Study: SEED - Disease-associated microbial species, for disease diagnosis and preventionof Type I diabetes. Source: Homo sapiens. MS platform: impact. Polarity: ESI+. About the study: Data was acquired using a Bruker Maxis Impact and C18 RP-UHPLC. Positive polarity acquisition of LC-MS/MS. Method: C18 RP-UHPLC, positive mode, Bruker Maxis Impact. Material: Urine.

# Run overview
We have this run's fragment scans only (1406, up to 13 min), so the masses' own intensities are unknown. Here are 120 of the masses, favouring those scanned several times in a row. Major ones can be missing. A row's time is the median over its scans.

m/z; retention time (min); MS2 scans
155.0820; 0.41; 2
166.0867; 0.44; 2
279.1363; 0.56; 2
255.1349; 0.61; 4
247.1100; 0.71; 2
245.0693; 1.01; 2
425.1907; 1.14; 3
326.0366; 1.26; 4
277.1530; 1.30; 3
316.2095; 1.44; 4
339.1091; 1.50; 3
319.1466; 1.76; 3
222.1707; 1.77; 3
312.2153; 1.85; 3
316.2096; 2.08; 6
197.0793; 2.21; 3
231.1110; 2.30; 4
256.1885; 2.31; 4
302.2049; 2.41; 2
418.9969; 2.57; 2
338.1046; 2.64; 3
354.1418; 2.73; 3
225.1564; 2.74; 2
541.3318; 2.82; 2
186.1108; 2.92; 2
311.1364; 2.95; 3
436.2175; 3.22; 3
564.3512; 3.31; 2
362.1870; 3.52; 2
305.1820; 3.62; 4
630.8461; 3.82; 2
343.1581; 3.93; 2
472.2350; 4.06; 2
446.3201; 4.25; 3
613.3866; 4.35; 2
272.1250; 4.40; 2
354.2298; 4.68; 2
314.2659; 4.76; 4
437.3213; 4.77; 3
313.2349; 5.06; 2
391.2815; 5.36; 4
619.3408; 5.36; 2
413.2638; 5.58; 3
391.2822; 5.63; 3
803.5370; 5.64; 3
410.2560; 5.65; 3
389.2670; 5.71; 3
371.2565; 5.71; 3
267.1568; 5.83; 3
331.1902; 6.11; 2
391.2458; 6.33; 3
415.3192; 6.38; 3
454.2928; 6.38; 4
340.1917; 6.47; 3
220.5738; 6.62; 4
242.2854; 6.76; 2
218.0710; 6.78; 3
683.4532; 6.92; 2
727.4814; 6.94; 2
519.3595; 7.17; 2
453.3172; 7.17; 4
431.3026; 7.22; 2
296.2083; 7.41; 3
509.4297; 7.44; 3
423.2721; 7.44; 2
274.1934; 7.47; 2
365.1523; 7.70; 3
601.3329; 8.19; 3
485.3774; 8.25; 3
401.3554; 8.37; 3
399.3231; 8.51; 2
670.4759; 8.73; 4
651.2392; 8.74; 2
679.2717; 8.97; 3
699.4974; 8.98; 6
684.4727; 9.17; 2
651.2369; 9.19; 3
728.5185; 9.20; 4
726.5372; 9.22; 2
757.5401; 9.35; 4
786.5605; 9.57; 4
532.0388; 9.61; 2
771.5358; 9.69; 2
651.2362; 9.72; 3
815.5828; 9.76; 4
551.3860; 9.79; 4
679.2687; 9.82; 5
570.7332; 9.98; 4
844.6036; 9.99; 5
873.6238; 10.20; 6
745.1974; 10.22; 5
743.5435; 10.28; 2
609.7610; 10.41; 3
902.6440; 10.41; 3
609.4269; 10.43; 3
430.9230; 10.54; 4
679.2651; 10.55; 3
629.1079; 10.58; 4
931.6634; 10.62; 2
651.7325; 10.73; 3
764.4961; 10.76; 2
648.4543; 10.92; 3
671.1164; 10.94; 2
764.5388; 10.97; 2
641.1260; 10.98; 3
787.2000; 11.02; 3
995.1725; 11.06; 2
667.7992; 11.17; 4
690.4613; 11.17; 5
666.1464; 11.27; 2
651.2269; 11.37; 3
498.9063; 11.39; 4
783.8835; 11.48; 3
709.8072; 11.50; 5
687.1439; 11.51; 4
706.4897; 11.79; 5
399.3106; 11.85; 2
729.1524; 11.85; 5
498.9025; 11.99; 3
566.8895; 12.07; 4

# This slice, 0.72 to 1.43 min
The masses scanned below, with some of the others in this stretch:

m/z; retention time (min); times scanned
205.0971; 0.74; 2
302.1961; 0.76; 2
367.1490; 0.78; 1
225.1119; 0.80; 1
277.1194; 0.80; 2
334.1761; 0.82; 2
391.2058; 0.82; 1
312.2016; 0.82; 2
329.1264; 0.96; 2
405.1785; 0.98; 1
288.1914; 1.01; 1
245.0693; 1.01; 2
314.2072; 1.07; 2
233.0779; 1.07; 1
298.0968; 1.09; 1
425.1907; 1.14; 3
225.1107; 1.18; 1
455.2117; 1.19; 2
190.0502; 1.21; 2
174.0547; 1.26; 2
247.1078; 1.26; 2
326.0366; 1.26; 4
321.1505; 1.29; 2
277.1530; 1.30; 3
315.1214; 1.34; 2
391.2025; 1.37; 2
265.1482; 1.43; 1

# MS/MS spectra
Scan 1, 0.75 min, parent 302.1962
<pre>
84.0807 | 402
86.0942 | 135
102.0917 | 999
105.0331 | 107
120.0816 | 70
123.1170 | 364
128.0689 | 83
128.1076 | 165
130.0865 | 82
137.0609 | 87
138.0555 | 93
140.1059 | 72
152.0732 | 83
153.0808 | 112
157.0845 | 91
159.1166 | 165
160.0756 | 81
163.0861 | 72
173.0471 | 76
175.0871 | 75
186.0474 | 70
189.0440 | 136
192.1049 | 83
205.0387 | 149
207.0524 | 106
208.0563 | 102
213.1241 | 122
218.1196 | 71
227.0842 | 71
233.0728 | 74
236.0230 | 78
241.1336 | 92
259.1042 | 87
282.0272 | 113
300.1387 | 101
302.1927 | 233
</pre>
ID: Best ion formula, uncertain: C15H28NO5+.
Chance of each structure for C15H27NO5 [M+H]+: CCON1C(C)(C)CC(OC(=O)CCC(=O)O)CC1(C)C: 0.15; CC1(C)CC(OC(=O)CCC(=O)O)CC(C)(C)N1CCO: 0.09; something else: 0.76
Peaks: 302.1927: precursor; 160.0756: C10H10NO+; 159.1166: C12H15+; 157.0845: C8H13O3+; 140.1059: C8H14NO+; 138.0555: C7H8NO2+; 137.0609: C8H9O2+; 130.0865: C6H12NO2+; 128.1076: C7H14NO+; 128.0689: C6H10NO2+; 123.1170: C9H15+; 120.0816: C8H10N+; 105.0331: C7H5O+; 102.0917: C5H12NO+; 84.0807: C5H10N+

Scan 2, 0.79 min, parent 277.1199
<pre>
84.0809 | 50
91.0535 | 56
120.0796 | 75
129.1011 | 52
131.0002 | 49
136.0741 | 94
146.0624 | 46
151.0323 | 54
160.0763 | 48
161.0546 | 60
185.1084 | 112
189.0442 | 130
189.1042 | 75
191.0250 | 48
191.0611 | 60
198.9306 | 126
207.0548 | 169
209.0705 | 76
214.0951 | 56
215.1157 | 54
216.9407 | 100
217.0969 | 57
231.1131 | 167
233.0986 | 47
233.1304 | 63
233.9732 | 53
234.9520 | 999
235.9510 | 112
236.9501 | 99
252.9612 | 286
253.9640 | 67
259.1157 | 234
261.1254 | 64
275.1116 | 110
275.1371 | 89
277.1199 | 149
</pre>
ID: Best ion formula, uncertain: C14H17N2O4+. A better scan would help confirm this. Some main peaks are unassigned, so the spectrum may be mixed.

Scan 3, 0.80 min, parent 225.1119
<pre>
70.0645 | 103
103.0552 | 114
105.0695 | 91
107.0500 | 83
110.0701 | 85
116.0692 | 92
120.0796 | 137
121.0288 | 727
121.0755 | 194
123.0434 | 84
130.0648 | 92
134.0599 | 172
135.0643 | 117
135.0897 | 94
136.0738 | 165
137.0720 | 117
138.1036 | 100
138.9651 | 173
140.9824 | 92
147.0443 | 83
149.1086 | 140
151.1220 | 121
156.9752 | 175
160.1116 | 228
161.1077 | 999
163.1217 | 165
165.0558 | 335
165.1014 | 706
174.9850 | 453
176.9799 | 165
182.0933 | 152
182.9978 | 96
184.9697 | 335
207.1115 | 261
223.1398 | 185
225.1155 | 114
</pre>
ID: Low-mass fragments fit 116.0692 C5H10NO2+, 70.0645 C4H8N+.

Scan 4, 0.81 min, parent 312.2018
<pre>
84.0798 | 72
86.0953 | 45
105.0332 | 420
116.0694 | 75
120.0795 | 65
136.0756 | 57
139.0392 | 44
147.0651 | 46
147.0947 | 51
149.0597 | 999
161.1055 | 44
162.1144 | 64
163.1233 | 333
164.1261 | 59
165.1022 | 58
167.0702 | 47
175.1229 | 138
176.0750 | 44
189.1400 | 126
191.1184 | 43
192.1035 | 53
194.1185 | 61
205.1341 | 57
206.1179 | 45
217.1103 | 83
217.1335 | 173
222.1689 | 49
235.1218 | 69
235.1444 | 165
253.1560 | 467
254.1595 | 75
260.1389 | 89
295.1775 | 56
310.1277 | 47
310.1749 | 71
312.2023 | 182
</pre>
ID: Low-mass fragments fit 84.0798 C5H10N+.

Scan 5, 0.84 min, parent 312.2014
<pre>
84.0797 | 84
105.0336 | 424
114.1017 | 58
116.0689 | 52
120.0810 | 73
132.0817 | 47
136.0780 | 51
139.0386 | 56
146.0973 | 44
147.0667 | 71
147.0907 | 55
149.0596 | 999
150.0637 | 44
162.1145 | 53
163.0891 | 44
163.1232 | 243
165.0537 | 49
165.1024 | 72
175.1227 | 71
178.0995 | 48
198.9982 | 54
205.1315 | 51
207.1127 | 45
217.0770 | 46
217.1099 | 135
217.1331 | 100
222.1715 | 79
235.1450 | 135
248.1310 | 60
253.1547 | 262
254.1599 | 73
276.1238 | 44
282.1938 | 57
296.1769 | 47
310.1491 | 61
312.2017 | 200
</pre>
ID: Low-mass fragments fit 84.0797 C5H10N+.

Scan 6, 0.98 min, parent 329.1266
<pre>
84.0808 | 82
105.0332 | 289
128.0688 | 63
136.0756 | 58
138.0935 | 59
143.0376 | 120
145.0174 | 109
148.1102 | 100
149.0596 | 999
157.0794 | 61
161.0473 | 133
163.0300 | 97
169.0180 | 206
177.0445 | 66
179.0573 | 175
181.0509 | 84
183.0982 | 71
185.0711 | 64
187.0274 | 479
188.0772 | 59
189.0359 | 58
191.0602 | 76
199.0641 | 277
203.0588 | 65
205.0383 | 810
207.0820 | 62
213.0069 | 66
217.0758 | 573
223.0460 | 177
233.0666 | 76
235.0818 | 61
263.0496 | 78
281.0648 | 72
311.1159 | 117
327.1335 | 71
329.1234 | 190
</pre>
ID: Mass differences fit H2O to 311.1159. Low-mass fragments fit 84.0808 C5H10N+. Tentative formulas, best first: C13H21N4O4S+, score 0.19.

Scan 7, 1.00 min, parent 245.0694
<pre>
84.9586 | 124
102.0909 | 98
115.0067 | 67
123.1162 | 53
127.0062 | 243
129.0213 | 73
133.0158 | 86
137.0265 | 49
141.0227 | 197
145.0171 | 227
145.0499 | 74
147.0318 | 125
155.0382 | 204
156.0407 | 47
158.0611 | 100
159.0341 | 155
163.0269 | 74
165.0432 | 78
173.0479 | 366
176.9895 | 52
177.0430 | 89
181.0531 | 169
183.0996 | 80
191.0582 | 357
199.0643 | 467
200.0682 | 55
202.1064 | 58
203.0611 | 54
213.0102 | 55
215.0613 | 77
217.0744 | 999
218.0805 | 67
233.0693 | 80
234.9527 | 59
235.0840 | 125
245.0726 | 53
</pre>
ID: Reads as metal adduct ion. A better scan would help confirm this.

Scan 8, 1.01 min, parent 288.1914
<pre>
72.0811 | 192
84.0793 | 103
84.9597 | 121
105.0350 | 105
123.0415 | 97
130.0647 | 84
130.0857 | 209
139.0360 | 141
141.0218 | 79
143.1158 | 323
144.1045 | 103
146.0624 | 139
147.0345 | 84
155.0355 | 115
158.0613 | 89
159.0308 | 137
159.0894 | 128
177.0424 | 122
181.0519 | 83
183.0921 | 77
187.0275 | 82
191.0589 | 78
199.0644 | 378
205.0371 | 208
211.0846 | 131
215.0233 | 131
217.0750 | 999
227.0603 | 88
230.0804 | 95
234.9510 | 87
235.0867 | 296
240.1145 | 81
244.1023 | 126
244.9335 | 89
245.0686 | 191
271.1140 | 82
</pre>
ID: Low-mass fragments fit 84.0793 C5H10N+, 72.0811 C4H10N+.

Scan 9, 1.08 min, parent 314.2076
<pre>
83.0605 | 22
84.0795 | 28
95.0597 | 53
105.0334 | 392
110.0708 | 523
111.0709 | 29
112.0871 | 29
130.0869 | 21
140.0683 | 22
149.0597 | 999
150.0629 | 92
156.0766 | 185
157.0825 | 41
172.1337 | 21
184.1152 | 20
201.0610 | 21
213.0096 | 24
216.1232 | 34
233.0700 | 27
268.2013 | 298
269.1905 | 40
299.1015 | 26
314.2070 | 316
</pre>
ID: Best ion formula, uncertain: C15H28N3O4+.
Peaks: 314.2070: precursor; 268.2013: C14H26N3O2+; 156.0766: C6H10N3O2+; 149.0597: C9H9O2+; 110.0708: C5H8N3+; 105.0334: C7H5O+; 95.0597: C5H7N2+

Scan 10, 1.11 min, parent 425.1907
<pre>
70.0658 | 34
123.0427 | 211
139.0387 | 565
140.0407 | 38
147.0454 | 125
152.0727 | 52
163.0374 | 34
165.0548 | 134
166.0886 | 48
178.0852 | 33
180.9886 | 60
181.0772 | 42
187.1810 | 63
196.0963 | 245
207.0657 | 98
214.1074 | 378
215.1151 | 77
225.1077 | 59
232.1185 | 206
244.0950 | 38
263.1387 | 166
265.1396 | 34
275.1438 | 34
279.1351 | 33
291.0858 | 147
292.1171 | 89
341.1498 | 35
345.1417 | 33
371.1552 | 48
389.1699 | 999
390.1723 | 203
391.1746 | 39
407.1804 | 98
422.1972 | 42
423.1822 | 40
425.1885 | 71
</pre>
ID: Mass differences fit 2 H2O to 389.1699, C6H10O5 to 263.1387. Tentative formulas, best first: C20H29N2O8+, score 0.51. Top candidate: [M+H]+ of C20H28N2O8. Assuming C20H29N2O8+: fragment formulas: 407.1804 C20H27N2O7+, 389.1699 C20H25N2O6+, 292.1171 C15H18NO5+, 291.0858 C15H15O6+, 263.1387 C14H19N2O3+, 232.1185 C10H18NO5+, 225.1077 C7H17N2O6+, 214.1074 C10H16NO4+, 207.0657 C11H11O4+, 196.0963 C10H14NO3+, 187.1810 C10H23N2O+, 181.0772 C12H9N2+, 165.0548 C9H9O3+, 147.0454 C9H7O2+, 139.0387 C7H7O3+, 123.0427 C7H7O2+.

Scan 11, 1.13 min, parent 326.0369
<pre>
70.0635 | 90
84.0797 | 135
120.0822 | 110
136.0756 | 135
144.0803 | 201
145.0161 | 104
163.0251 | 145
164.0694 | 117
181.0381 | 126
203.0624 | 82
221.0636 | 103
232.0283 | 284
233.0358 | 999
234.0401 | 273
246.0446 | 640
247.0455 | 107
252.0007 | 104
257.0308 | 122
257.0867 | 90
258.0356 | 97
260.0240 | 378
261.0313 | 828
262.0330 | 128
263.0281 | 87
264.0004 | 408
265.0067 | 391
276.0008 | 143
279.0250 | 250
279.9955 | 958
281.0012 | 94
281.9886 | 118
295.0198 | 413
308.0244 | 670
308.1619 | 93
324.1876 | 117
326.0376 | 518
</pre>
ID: [M+H]+ of C11H11N5O3S2, probably Urothion, CSc1c(C(O)CO)sc2nc3nc(N)[nH]c(=O)c3nc12.
Chance of each structure for C11H11N5O3S2 [M+H]+: Urothion, CSc1c(C(O)CO)sc2nc3nc(N)[nH]c(=O)c3nc12: 0.76; something else: 0.24
Peaks: 326.0376: precursor; 308.0244: C11H10N5O2S2+; 279.9955: C9H6N5O2S2+; 276.0008: C10H6N5OS2+; 264.0004: C9H6N5OS2+ from *c1sc2nc3nc(N)[nH]c(=O)c3nc2c1SC; 258.0356: C9H12N3O2S2+; 252.0007: C8H6N5OS2+; 232.0283: C9H6N5OS+; 221.0636: C9H9N4O3+; 164.0694: C9H10NO2+; 136.0756: C8H10NO+; 120.0822: C8H10N+; 70.0635: C4H8N+

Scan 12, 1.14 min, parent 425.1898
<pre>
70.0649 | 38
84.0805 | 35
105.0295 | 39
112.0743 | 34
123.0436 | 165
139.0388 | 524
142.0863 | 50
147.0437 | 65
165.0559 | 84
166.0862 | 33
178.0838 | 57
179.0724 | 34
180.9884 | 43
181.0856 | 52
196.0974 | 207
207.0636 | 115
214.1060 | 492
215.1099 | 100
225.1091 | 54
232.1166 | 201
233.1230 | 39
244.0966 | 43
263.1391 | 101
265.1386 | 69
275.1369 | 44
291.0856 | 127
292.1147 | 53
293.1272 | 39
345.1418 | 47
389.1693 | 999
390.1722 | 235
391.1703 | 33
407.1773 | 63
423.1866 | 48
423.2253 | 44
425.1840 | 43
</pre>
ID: Mass differences fit 2 H2O to 389.1693, C6H10O5 to 263.1391.

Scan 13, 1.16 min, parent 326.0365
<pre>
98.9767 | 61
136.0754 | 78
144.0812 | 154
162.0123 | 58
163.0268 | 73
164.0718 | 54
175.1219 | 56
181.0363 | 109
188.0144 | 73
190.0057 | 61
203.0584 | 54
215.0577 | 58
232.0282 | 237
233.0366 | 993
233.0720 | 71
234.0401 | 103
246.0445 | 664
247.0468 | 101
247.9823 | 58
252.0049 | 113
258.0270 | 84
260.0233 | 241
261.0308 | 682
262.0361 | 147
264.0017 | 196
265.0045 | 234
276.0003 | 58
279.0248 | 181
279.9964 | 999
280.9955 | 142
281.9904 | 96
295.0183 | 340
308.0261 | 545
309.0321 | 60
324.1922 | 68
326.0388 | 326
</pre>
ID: [M+H]+ of C11H11N5O3S2, probably Urothion, CSc1c(C(O)CO)sc2nc3nc(N)[nH]c(=O)c3nc12.
Chance of each structure for C11H11N5O3S2 [M+H]+: Urothion, CSc1c(C(O)CO)sc2nc3nc(N)[nH]c(=O)c3nc12: 0.77; something else: 0.23
Peaks: 326.0388: precursor; 308.0261: C11H10N5O2S2+; 279.9964: C9H6N5O2S2+; 276.0003: C10H6N5OS2+; 264.0017: C9H6N5OS2+ from *c1sc2nc3nc(N)[nH]c(=O)c3nc2c1SC; 232.0282: C9H6N5OS+; 162.0123: C7H4N3S+; 136.0754: C8H10NO+

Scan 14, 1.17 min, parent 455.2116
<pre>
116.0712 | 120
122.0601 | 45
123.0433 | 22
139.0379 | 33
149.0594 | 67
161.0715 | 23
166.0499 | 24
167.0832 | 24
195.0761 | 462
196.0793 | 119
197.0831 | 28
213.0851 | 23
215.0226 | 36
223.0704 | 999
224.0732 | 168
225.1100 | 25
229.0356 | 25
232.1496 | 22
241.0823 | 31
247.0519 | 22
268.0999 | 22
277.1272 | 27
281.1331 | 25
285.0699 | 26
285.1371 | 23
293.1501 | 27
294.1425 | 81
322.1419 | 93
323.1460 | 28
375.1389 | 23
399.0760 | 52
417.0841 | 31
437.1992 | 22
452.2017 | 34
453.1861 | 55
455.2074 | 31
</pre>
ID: Low-mass fragments fit 116.0712 C5H10NO2+. Tentative formulas, best first: C20H31N4O8+, score 0.12.

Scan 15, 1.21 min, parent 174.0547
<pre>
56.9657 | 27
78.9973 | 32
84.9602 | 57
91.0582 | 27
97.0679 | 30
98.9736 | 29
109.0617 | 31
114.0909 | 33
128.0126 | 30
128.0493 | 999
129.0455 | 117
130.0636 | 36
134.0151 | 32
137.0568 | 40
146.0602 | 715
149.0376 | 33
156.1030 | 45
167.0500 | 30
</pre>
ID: Mass differences fit CO to 146.0602, CH2O2 to 128.0493. Tentative formulas, best first: C10H8NO2+, score 0.90. Top candidate: [M+H]+ of C10H7NO2. Assuming C10H8NO2+: fragment formulas: 146.0602 C9H8NO+, 128.0493 C9H6N+. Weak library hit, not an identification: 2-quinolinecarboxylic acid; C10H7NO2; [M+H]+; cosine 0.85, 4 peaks.

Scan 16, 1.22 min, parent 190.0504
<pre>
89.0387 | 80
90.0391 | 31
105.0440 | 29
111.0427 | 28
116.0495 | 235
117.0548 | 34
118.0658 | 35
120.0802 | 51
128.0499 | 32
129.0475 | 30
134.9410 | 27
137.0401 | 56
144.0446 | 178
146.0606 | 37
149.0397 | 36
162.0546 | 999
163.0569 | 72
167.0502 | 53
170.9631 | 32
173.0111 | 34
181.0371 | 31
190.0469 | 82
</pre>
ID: [M+H]+ of C10H7NO3, probably Kynurenic acid, O=C(O)c1cc(=O)c2ccccc2[nH]1. Class: Quinolines and derivatives.
Chance of each structure for C10H7NO3 [M+H]+: Kynurenic acid, O=C(O)c1cc(=O)c2ccccc2[nH]1: 0.76; 8-hydroxy-2-quinolinecarboxylic acid, O=C(O)c1ccc2cccc(O)c2n1: 0.05; something else: 0.19
Peaks: 162.0546: C9H8NO2+; 144.0446: C9H6NO+; 116.0495: C8H6N+; 89.0387: C7H5+

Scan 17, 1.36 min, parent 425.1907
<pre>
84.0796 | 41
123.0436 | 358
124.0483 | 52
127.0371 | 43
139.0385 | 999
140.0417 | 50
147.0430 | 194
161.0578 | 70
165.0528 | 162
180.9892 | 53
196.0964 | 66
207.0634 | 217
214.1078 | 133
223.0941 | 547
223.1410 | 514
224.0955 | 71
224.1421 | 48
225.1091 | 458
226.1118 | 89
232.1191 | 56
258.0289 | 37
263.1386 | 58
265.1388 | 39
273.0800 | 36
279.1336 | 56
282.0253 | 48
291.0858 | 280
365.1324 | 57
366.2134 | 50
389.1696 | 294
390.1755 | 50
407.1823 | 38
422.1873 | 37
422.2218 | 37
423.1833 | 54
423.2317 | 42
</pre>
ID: Mass differences fit 2 H2O to 389.1696. Tentative formulas, best first: C20H29N2O8+, score 0.27.

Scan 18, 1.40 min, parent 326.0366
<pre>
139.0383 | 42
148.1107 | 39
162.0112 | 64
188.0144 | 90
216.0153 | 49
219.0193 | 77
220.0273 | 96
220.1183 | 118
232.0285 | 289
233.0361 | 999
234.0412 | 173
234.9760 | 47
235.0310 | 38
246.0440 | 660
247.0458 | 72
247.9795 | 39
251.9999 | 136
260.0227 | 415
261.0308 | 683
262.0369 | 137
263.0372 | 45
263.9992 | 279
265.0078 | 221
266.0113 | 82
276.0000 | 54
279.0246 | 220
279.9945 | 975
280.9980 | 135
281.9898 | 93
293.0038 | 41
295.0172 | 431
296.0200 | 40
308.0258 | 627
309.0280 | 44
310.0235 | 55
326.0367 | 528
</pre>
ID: [M+H]+ of C11H11N5O3S2, probably Urothion, CSc1c(C(O)CO)sc2nc3nc(N)[nH]c(=O)c3nc12.
Chance of each structure for C11H11N5O3S2 [M+H]+: Urothion, CSc1c(C(O)CO)sc2nc3nc(N)[nH]c(=O)c3nc12: 0.78; something else: 0.22
Peaks: 326.0367: precursor; 308.0258: C11H10N5O2S2+; 279.9945: C9H6N5O2S2+; 276.0000: C10H6N5OS2+; 263.9992: C9H6N5OS2+ from *c1sc2nc3nc(N)[nH]c(=O)c3nc2c1SC; 260.0227: C10H6N5O2S+; 251.9999: C8H6N5OS2+; 246.0440: C10H8N5OS+; 232.0285: C9H6N5OS+; 220.0273: C8H6N5OS+; 162.0112: C7H4N3S+; 139.0383: C7H7O3+

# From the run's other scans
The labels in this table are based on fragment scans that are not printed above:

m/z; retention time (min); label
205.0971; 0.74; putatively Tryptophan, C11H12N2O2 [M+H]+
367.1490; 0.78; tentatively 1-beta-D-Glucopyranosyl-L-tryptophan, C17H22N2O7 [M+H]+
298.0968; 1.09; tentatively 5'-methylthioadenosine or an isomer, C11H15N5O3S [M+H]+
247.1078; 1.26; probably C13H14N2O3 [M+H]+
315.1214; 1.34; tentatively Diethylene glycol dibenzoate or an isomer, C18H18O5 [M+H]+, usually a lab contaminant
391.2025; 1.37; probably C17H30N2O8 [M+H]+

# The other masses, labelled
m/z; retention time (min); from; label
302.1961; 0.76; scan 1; tentatively C15H28NO5+
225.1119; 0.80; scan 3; unassigned
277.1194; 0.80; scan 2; tentatively C14H17N2O4+ (the spectrum may be mixed)
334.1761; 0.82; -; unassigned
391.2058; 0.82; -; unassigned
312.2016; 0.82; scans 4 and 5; unassigned
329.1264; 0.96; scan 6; unassigned
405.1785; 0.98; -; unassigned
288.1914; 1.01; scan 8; unassigned
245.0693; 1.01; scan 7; probably a metal adduct ion
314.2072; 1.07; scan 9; tentatively C15H28N3O4+
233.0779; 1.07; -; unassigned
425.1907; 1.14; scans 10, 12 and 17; unassigned
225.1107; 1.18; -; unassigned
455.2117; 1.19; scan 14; unassigned
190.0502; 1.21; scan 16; likely Kynurenic acid, C10H7NO3 [M+H]+
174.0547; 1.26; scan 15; unassigned
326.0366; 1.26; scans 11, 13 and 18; likely Urothion, C11H11N5O3S2 [M+H]+
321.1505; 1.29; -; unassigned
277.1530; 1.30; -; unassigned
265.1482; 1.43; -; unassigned